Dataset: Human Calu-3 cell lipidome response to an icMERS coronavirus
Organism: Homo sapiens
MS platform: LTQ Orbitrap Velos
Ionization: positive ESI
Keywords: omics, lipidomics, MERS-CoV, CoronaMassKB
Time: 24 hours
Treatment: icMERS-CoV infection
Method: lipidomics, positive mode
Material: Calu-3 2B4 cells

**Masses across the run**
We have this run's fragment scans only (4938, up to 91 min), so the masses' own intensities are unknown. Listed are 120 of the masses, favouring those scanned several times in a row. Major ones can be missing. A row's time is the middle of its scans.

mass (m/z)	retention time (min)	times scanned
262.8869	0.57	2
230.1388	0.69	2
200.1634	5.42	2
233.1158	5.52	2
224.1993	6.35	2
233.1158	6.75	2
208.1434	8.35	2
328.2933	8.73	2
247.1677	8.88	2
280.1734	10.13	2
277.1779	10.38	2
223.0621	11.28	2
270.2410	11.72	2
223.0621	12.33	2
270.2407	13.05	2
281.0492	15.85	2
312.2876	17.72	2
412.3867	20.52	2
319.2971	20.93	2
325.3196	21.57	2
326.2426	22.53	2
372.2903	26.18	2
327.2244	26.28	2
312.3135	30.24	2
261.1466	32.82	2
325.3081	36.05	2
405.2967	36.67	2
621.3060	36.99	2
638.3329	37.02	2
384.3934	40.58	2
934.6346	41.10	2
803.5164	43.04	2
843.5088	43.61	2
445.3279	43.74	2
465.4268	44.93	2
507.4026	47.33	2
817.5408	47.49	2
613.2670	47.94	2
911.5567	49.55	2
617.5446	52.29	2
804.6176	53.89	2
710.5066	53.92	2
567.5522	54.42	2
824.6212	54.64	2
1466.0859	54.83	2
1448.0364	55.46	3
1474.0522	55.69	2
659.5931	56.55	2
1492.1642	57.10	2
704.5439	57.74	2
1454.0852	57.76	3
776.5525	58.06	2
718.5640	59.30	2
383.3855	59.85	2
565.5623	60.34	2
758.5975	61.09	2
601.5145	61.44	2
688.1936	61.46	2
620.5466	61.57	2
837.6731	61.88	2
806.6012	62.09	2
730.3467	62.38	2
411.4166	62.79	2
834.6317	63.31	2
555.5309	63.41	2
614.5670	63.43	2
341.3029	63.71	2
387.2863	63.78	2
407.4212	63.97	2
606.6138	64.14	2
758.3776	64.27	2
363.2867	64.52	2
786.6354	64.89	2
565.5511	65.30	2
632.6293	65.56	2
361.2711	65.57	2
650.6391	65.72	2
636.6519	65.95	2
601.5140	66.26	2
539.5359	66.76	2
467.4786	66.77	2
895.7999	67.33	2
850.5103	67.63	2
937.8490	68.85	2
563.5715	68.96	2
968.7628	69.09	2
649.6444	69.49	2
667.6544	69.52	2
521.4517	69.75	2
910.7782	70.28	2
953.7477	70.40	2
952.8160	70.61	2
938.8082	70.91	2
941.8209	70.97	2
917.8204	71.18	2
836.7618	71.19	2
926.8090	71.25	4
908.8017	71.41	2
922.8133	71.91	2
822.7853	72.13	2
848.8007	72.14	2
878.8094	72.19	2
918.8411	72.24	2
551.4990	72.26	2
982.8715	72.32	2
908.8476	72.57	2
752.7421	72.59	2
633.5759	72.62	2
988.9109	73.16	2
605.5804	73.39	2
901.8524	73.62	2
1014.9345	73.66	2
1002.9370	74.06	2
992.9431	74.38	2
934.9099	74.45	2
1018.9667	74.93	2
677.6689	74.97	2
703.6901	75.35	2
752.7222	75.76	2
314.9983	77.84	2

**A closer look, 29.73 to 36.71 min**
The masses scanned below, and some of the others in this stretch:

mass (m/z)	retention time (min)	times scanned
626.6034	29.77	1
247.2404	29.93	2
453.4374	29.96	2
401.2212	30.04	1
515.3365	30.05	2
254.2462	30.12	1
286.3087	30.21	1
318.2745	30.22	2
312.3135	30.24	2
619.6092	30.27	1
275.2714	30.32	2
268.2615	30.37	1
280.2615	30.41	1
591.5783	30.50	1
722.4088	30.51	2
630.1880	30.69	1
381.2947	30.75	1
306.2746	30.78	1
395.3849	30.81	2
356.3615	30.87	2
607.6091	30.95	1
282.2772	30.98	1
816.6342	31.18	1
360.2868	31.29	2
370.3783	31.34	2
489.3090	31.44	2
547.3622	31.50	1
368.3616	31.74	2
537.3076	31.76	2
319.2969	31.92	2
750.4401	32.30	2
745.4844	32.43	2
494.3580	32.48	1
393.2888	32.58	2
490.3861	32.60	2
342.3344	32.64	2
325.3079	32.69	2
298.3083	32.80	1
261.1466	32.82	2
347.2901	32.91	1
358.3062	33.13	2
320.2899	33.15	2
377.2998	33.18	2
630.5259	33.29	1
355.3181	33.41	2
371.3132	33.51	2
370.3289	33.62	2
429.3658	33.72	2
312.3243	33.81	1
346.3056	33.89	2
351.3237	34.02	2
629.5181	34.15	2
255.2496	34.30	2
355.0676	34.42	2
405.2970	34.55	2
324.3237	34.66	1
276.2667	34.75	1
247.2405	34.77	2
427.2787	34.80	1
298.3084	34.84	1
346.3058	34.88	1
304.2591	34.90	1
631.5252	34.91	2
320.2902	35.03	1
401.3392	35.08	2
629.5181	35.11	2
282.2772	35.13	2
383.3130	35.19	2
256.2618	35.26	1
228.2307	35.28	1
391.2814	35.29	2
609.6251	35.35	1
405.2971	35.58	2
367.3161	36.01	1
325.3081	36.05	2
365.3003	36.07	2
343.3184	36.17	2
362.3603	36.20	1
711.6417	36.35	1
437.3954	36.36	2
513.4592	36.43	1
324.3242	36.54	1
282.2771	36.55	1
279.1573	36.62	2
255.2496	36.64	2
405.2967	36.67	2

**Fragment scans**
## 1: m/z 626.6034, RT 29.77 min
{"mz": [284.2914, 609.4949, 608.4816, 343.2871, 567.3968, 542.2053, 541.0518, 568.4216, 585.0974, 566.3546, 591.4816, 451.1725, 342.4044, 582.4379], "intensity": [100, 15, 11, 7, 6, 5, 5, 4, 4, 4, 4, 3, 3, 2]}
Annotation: Best ion formula, uncertain: C39H80NO4+. Much of the strong signal is not assigned to this ion.

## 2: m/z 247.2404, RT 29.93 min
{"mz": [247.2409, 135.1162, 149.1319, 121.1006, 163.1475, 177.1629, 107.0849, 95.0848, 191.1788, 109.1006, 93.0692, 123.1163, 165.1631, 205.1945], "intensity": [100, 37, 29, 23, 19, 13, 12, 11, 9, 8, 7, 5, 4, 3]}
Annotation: Composition C18H31+; not identified further. May be an in-source fragment.
Peak formulas, by exact mass:
93.0692 C7H9+
95.0848 C7H11+
107.0849 C8H11+
109.1006 C8H13+
121.1006 C9H13+
123.1163 C9H15+
135.1162 C10H15+
149.1319 C11H17+
163.1475 C12H19+
165.1631 C12H21+
177.1629 C13H21+
191.1788 C14H23+
205.1945 C15H25+
247.2409 precursor

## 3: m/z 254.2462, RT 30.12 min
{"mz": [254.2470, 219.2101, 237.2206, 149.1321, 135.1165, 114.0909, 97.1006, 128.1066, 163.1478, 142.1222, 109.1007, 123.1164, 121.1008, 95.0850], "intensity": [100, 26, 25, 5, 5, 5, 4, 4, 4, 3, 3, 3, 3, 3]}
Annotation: C16H32NO+; most likely C16H31NO as [M+H]+. No structure assigned. Likely class: Fatty Acyls.
Peak formulas, by exact mass:
95.0850 C7H11+
97.1006 C7H13+
109.1007 C8H13+
114.0909 C6H12NO+
121.1008 C9H13+
123.1164 C9H15+
128.1066 C7H14NO+
135.1165 C10H15+
142.1222 C8H16NO+
219.2101 C16H27+
237.2206 C16H29O+
254.2470 precursor

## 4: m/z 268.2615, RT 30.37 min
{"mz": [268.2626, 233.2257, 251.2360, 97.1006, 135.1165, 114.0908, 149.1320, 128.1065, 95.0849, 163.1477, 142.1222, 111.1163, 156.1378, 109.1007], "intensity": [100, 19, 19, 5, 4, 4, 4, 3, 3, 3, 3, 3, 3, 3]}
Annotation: Composition C17H34NO+; not identified further.
Peak formulas, by exact mass:
95.0849 C7H11+
97.1006 C7H13+
109.1007 C8H13+
111.1163 C8H15+
114.0908 C6H12NO+
128.1065 C7H14NO+
135.1165 C10H15+
142.1222 C8H16NO+
156.1378 C9H18NO+
233.2257 C17H29+
251.2360 C17H31O+
268.2626 precursor

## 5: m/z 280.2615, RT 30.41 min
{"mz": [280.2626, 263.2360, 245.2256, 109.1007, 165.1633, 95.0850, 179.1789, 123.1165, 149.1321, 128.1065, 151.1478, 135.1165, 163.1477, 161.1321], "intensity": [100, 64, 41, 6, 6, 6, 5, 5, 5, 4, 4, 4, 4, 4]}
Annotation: Composition C18H34NO+; not identified further.
Peak formulas, by exact mass:
95.0850 C7H11+
109.1007 C8H13+
123.1165 C9H15+
128.1065 C7H14NO+
135.1165 C10H15+
149.1321 C11H17+
151.1478 C11H19+
163.1477 C12H19+
165.1633 C12H21+
179.1789 C13H23+
245.2256 C18H29+
263.2360 C18H31O+
280.2626 precursor

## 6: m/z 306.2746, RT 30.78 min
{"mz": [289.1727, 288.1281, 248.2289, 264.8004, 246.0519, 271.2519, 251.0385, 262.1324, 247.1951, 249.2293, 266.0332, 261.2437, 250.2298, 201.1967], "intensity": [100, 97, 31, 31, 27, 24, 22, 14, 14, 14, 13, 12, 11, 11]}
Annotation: Best ion formula, uncertain: C18H37NNaO+. This ion alone may not settle the call. Much of the strong signal is not assigned to this ion.

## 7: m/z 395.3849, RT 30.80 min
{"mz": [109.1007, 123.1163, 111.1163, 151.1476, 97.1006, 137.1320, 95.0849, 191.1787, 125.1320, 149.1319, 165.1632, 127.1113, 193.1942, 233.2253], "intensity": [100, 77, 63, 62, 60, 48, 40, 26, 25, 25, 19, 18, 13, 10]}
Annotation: C26H51O2+; most likely C26H50O2 as [M+H]+. No structure assigned.
Peak formulas, by exact mass:
95.0849 C7H11+
97.1006 C7H13+
109.1007 C8H13+
111.1163 C8H15+
123.1163 C9H15+
125.1320 C9H17+
127.1113 C8H15O+
137.1320 C10H17+
149.1319 C11H17+
151.1476 C11H19+
165.1632 C12H21+
191.1787 C14H23+
193.1942 C14H25+

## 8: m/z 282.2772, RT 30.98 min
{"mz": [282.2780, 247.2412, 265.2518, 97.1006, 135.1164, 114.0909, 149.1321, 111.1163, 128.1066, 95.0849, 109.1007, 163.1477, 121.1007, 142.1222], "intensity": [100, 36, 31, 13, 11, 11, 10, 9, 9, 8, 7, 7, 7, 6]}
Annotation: FA 18:1 amide, C18H35NO, [M+H]+ (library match).
Peak formulas, by exact mass:
95.0849 C7H11+
97.1006 C7H13+
109.1007 C8H13+
111.1163 C8H15+
114.0909 C6H12NO+
121.1007 C9H13+
128.1066 C7H14NO+
135.1164 C10H15+
142.1222 C8H16NO+
149.1321 C11H17+
247.2412 C18H31+
265.2518 C18H33O+
282.2780 precursor

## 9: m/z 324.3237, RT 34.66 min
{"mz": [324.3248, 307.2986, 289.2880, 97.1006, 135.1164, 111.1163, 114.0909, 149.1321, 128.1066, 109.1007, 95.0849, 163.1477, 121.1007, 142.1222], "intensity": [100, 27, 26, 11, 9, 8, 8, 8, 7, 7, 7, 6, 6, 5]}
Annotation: C21H42NO+; most likely C21H41NO as [M+H]+. No structure assigned.
Peak formulas, by exact mass:
95.0849 C7H11+
97.1006 C7H13+
109.1007 C8H13+
111.1163 C8H15+
114.0909 C6H12NO+
121.1007 C9H13+
128.1066 C7H14NO+
135.1164 C10H15+
142.1222 C8H16NO+
149.1321 C11H17+
163.1477 C12H19+
289.2880 C21H37+
307.2986 C21H39O+
324.3248 precursor

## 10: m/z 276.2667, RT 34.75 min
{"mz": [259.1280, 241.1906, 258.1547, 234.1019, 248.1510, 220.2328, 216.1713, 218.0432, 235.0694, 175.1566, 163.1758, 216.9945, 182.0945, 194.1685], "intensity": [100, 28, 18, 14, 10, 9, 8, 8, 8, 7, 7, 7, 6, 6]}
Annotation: Best ion formula, uncertain: C19H34N+. A better scan would help confirm this. Much of the strong signal is not assigned to this ion.

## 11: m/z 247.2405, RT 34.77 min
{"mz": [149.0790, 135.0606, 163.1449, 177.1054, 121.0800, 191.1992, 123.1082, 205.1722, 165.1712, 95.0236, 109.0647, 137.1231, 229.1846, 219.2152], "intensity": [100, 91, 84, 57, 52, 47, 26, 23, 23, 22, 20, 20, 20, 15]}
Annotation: Composition C18H31+; not identified further. A better scan would help confirm this. Much of the strong signal is not assigned to this ion.

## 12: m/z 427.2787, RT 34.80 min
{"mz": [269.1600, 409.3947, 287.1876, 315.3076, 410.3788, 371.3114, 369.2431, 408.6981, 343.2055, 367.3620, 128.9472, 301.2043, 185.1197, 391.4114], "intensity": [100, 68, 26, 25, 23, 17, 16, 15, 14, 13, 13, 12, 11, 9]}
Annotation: Best ion formula, uncertain: C25H40NaO4+. This ion alone may not settle the call.

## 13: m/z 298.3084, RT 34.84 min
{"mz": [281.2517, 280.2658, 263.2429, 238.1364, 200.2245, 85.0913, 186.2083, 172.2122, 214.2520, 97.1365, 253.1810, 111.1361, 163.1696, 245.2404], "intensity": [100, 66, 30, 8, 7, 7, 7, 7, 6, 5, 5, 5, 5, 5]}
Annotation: Best ion formula, uncertain: C19H40NO+.

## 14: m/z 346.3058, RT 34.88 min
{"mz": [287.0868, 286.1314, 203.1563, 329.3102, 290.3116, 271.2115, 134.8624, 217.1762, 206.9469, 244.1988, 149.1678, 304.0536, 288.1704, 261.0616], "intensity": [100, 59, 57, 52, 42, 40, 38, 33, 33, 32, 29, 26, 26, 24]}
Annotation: Best ion formula, uncertain: C21H41NNaO+. This ion alone may not settle the call. Much of the strong signal is not assigned to this ion.

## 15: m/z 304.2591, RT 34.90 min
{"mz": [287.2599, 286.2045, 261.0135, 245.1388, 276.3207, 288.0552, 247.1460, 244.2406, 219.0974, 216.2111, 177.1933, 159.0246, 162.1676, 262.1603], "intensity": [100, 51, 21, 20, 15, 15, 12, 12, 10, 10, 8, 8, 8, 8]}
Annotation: Best ion formula, uncertain: C18H35NNaO+. This ion alone may not settle the call. Much of the strong signal is not assigned to this ion.

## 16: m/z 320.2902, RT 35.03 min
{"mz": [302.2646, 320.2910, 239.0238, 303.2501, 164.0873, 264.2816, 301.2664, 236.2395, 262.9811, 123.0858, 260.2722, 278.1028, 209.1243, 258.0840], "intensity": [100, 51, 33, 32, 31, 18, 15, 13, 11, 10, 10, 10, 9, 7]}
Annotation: Best ion formula, uncertain: C19H39NNaO+. This ion alone may not settle the call. Much of the strong signal is not assigned to this ion.

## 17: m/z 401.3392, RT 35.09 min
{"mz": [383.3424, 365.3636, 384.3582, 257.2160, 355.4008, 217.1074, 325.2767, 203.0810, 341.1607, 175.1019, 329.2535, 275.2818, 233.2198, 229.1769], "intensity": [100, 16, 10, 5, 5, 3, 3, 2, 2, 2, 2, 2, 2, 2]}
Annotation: Composition C27H45O2+; not identified further. A better scan would help confirm this. Much of the strong signal is not assigned to this ion.

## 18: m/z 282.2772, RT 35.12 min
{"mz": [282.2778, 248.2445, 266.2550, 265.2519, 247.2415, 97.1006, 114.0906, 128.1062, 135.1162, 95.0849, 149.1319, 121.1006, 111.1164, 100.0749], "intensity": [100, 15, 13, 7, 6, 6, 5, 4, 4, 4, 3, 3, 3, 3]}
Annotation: Composition C18H36NO+; not identified further.
Peak formulas, by exact mass:
95.0849 C7H11+
97.1006 C7H13+
100.0749 C5H10NO+
111.1164 C8H15+
114.0906 C6H12NO+
121.1006 C9H13+
128.1062 C7H14NO+
135.1162 C10H15+
149.1319 C11H17+
247.2415 C18H31+
265.2519 C18H33O+
282.2778 precursor

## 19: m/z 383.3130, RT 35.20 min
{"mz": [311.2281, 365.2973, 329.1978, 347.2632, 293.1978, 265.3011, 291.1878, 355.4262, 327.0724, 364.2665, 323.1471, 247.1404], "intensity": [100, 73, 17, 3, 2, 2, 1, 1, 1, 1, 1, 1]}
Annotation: Composition C23H43O4+; not identified further. A better scan would help confirm this. Much of the strong signal is not assigned to this ion.

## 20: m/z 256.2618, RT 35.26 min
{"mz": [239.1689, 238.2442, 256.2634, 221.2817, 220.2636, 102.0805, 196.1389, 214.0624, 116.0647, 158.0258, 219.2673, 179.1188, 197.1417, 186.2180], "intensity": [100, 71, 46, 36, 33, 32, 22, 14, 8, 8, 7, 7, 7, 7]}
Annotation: Best ion formula, uncertain: C16H34NO+. A better scan would help confirm this. Much of the strong signal is not assigned to this ion.

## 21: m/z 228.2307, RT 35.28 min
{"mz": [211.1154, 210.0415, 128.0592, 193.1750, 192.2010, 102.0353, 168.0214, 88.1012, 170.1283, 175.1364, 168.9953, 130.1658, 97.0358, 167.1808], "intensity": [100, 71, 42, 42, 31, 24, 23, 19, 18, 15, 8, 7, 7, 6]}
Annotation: Best ion formula, uncertain: C14H30NO+. Much of the strong signal is not assigned to this ion.

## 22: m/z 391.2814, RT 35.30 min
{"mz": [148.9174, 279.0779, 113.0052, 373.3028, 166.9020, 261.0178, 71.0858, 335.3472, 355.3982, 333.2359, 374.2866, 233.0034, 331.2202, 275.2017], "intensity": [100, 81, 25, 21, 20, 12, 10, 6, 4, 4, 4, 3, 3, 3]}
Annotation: Best ion formula, uncertain: C24H39O4+. Much of the strong signal is not assigned to this ion.

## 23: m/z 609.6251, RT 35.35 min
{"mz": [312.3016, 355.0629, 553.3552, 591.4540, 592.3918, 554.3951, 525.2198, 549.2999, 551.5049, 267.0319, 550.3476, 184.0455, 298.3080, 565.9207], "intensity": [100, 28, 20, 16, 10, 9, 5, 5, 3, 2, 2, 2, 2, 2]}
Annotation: Reads as siloxane background ion. A better scan would help confirm this.

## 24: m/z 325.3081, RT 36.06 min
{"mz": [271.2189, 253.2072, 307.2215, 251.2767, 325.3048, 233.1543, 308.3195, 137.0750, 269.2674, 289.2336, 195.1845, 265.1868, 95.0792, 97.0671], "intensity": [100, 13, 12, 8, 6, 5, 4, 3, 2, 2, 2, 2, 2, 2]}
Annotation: Composition C21H41O2+; not identified further. A better scan would help confirm this. Much of the strong signal is not assigned to this ion.

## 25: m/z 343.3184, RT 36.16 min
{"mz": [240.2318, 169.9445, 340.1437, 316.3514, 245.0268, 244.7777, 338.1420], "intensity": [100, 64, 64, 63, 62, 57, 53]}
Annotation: C21H43O3+; most likely C21H42O3 as [M+H]+. No structure assigned.

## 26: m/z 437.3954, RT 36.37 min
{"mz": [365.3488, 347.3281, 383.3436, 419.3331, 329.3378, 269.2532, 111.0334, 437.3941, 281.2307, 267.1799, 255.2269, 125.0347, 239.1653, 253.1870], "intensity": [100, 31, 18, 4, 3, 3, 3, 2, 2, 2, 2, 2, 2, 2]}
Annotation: Best ion formula, uncertain: C28H53O3+. A better scan would help confirm this. Much of the strong signal is not assigned to this ion.

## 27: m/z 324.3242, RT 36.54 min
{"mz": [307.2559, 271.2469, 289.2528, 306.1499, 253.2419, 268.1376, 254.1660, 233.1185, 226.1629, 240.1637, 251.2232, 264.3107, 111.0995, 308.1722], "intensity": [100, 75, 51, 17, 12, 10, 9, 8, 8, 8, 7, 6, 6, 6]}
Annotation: Best ion formula, uncertain: C21H42NO+. A better scan would help confirm this. Much of the strong signal is not assigned to this ion.

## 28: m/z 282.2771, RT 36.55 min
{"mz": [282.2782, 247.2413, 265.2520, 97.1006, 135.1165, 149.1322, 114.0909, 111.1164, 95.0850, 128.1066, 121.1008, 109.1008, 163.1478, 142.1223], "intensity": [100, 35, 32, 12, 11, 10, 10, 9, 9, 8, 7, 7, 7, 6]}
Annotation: Tentatively the lipid FA 18:1 amide (C18H35NO, [M+H]+).
Peak formulas, by exact mass:
95.0850 C7H11+
97.1006 C7H13+
109.1008 C8H13+
111.1164 C8H15+
114.0909 C6H12NO+
121.1008 C9H13+
128.1066 C7H14NO+
135.1165 C10H15+
142.1223 C8H16NO+
149.1322 C11H17+
247.2413 C18H31+
265.2520 C18H33O+
282.2782 precursor

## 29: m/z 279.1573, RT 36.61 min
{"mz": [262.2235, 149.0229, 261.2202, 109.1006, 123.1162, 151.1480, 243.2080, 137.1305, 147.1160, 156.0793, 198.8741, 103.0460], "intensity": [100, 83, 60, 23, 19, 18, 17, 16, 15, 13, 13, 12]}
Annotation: C16H23O4+; most likely C16H22O4 as [M+H]+. No structure assigned.

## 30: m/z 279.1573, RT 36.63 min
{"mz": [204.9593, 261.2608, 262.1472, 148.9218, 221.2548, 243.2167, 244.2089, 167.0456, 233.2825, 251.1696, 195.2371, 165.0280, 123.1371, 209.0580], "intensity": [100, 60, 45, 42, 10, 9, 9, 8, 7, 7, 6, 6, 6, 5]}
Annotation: Composition C16H23O4+; not identified further. A better scan would help confirm this. Much of the strong signal is not assigned to this ion.

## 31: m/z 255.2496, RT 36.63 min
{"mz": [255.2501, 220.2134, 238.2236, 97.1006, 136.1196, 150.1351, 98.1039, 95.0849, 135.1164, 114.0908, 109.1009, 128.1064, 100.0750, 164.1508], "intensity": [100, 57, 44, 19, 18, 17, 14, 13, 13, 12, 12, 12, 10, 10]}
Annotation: Composition C16H32NO+; not identified further. The selected precursor is its M+1 isotope peak.

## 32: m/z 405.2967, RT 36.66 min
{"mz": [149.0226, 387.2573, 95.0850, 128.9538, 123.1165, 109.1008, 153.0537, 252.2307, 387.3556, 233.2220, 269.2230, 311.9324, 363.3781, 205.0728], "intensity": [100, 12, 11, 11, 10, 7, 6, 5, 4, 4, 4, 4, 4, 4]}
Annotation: Best ion formula, uncertain: C25H41O4+. A better scan would help confirm this.
Peak formulas, by exact mass:
95.0850 C7H11+
109.1008 C8H13+
123.1165 C9H15+
149.0226 C8H5O3+
153.0537 C8H9O3+

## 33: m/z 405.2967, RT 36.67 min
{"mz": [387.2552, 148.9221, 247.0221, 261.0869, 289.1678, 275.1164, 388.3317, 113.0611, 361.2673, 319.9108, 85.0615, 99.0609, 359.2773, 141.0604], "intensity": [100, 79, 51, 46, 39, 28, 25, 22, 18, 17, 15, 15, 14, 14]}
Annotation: Best ion formula, uncertain: C25H41O4+. A better scan would help confirm this. Much of the strong signal is not assigned to this ion.

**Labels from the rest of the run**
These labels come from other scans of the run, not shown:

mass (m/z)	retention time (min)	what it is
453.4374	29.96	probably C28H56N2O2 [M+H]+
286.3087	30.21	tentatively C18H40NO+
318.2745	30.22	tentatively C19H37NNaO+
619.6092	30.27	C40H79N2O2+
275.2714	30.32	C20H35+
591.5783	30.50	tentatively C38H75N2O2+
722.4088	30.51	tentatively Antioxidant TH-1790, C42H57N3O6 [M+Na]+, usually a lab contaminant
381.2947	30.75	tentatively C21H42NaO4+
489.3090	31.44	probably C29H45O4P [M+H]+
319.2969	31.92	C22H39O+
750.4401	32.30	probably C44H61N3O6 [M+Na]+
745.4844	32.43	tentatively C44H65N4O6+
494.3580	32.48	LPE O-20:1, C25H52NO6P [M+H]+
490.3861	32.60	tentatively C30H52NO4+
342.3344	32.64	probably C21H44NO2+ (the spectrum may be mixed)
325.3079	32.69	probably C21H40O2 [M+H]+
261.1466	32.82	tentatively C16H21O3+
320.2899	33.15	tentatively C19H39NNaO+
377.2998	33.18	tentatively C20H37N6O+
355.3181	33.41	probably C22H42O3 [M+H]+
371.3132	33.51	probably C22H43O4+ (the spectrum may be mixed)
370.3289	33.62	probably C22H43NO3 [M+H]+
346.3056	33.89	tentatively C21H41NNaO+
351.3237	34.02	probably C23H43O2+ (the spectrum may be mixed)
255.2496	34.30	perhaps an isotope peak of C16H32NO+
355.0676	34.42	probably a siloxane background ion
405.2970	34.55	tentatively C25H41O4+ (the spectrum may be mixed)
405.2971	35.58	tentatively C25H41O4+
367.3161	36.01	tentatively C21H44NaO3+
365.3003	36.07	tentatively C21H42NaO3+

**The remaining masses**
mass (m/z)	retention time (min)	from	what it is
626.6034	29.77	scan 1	tentatively C39H80NO4+ (the spectrum may be mixed)
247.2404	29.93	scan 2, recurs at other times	C18H31+ (perhaps background, or a peak's tail)
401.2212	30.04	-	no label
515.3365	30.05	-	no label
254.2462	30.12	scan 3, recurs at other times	probably C16H31NO [M+H]+ (perhaps background, or a peak's tail)
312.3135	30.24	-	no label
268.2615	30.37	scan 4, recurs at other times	C17H34NO+ (perhaps background, or a peak's tail)
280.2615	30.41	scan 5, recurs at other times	C18H34NO+ (perhaps background, or a peak's tail)
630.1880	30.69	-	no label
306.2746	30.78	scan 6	tentatively C18H37NNaO+ (the spectrum may be mixed)
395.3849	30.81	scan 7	probably C26H50O2 [M+H]+
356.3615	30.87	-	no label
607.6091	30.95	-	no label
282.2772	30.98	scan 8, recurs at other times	putatively FA 18:1 amide, C18H35NO [M+H]+, usually a lab contaminant (perhaps background, or a peak's tail)
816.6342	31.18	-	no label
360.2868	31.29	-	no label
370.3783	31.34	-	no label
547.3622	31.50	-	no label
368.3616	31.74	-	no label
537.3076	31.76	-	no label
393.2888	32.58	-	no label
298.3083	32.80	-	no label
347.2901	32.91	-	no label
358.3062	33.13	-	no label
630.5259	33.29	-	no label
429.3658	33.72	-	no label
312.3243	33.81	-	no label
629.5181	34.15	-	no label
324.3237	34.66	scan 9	probably C21H41NO [M+H]+
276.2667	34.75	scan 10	tentatively C19H34N+ (the spectrum may be mixed)
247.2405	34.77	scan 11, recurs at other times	probably C18H31+ (the spectrum may be mixed) (perhaps background, or a peak's tail)
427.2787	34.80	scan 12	tentatively C25H40NaO4+
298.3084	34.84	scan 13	tentatively C19H40NO+
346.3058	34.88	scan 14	tentatively C21H41NNaO+ (the spectrum may be mixed)
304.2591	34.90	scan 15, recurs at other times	tentatively C18H35NNaO+ (the spectrum may be mixed) (perhaps background, or a peak's tail)
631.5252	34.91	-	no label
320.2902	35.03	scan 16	tentatively C19H39NNaO+ (the spectrum may be mixed)
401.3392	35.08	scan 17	probably C27H45O2+ (the spectrum may be mixed)
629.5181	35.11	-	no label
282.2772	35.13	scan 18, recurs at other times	C18H36NO+ (perhaps background, or a peak's tail)
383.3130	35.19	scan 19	probably C23H43O4+ (the spectrum may be mixed)
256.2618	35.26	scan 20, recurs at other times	tentatively C16H34NO+ (the spectrum may be mixed) (perhaps background, or a peak's tail)
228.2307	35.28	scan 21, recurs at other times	tentatively C14H30NO+ (the spectrum may be mixed) (perhaps background, or a peak's tail)
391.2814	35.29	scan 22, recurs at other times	tentatively C24H39O4+ (the spectrum may be mixed) (perhaps background, or a peak's tail)
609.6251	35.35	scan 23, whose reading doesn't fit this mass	no label
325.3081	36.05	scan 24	probably C21H41O2+ (the spectrum may be mixed)
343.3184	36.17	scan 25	probably C21H42O3 [M+H]+
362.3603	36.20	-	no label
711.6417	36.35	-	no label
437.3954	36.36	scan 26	tentatively C28H53O3+ (the spectrum may be mixed)
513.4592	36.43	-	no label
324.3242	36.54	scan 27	tentatively C21H42NO+ (the spectrum may be mixed)
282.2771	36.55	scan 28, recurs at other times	tentatively FA 18:1 amide, C18H35NO [M+H]+, usually a lab contaminant (perhaps background, or a peak's tail)
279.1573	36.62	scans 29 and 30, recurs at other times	probably C16H22O4 [M+H]+ (perhaps background, or a peak's tail)
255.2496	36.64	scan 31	perhaps an isotope peak of C16H32NO+
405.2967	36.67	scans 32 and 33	tentatively C25H41O4+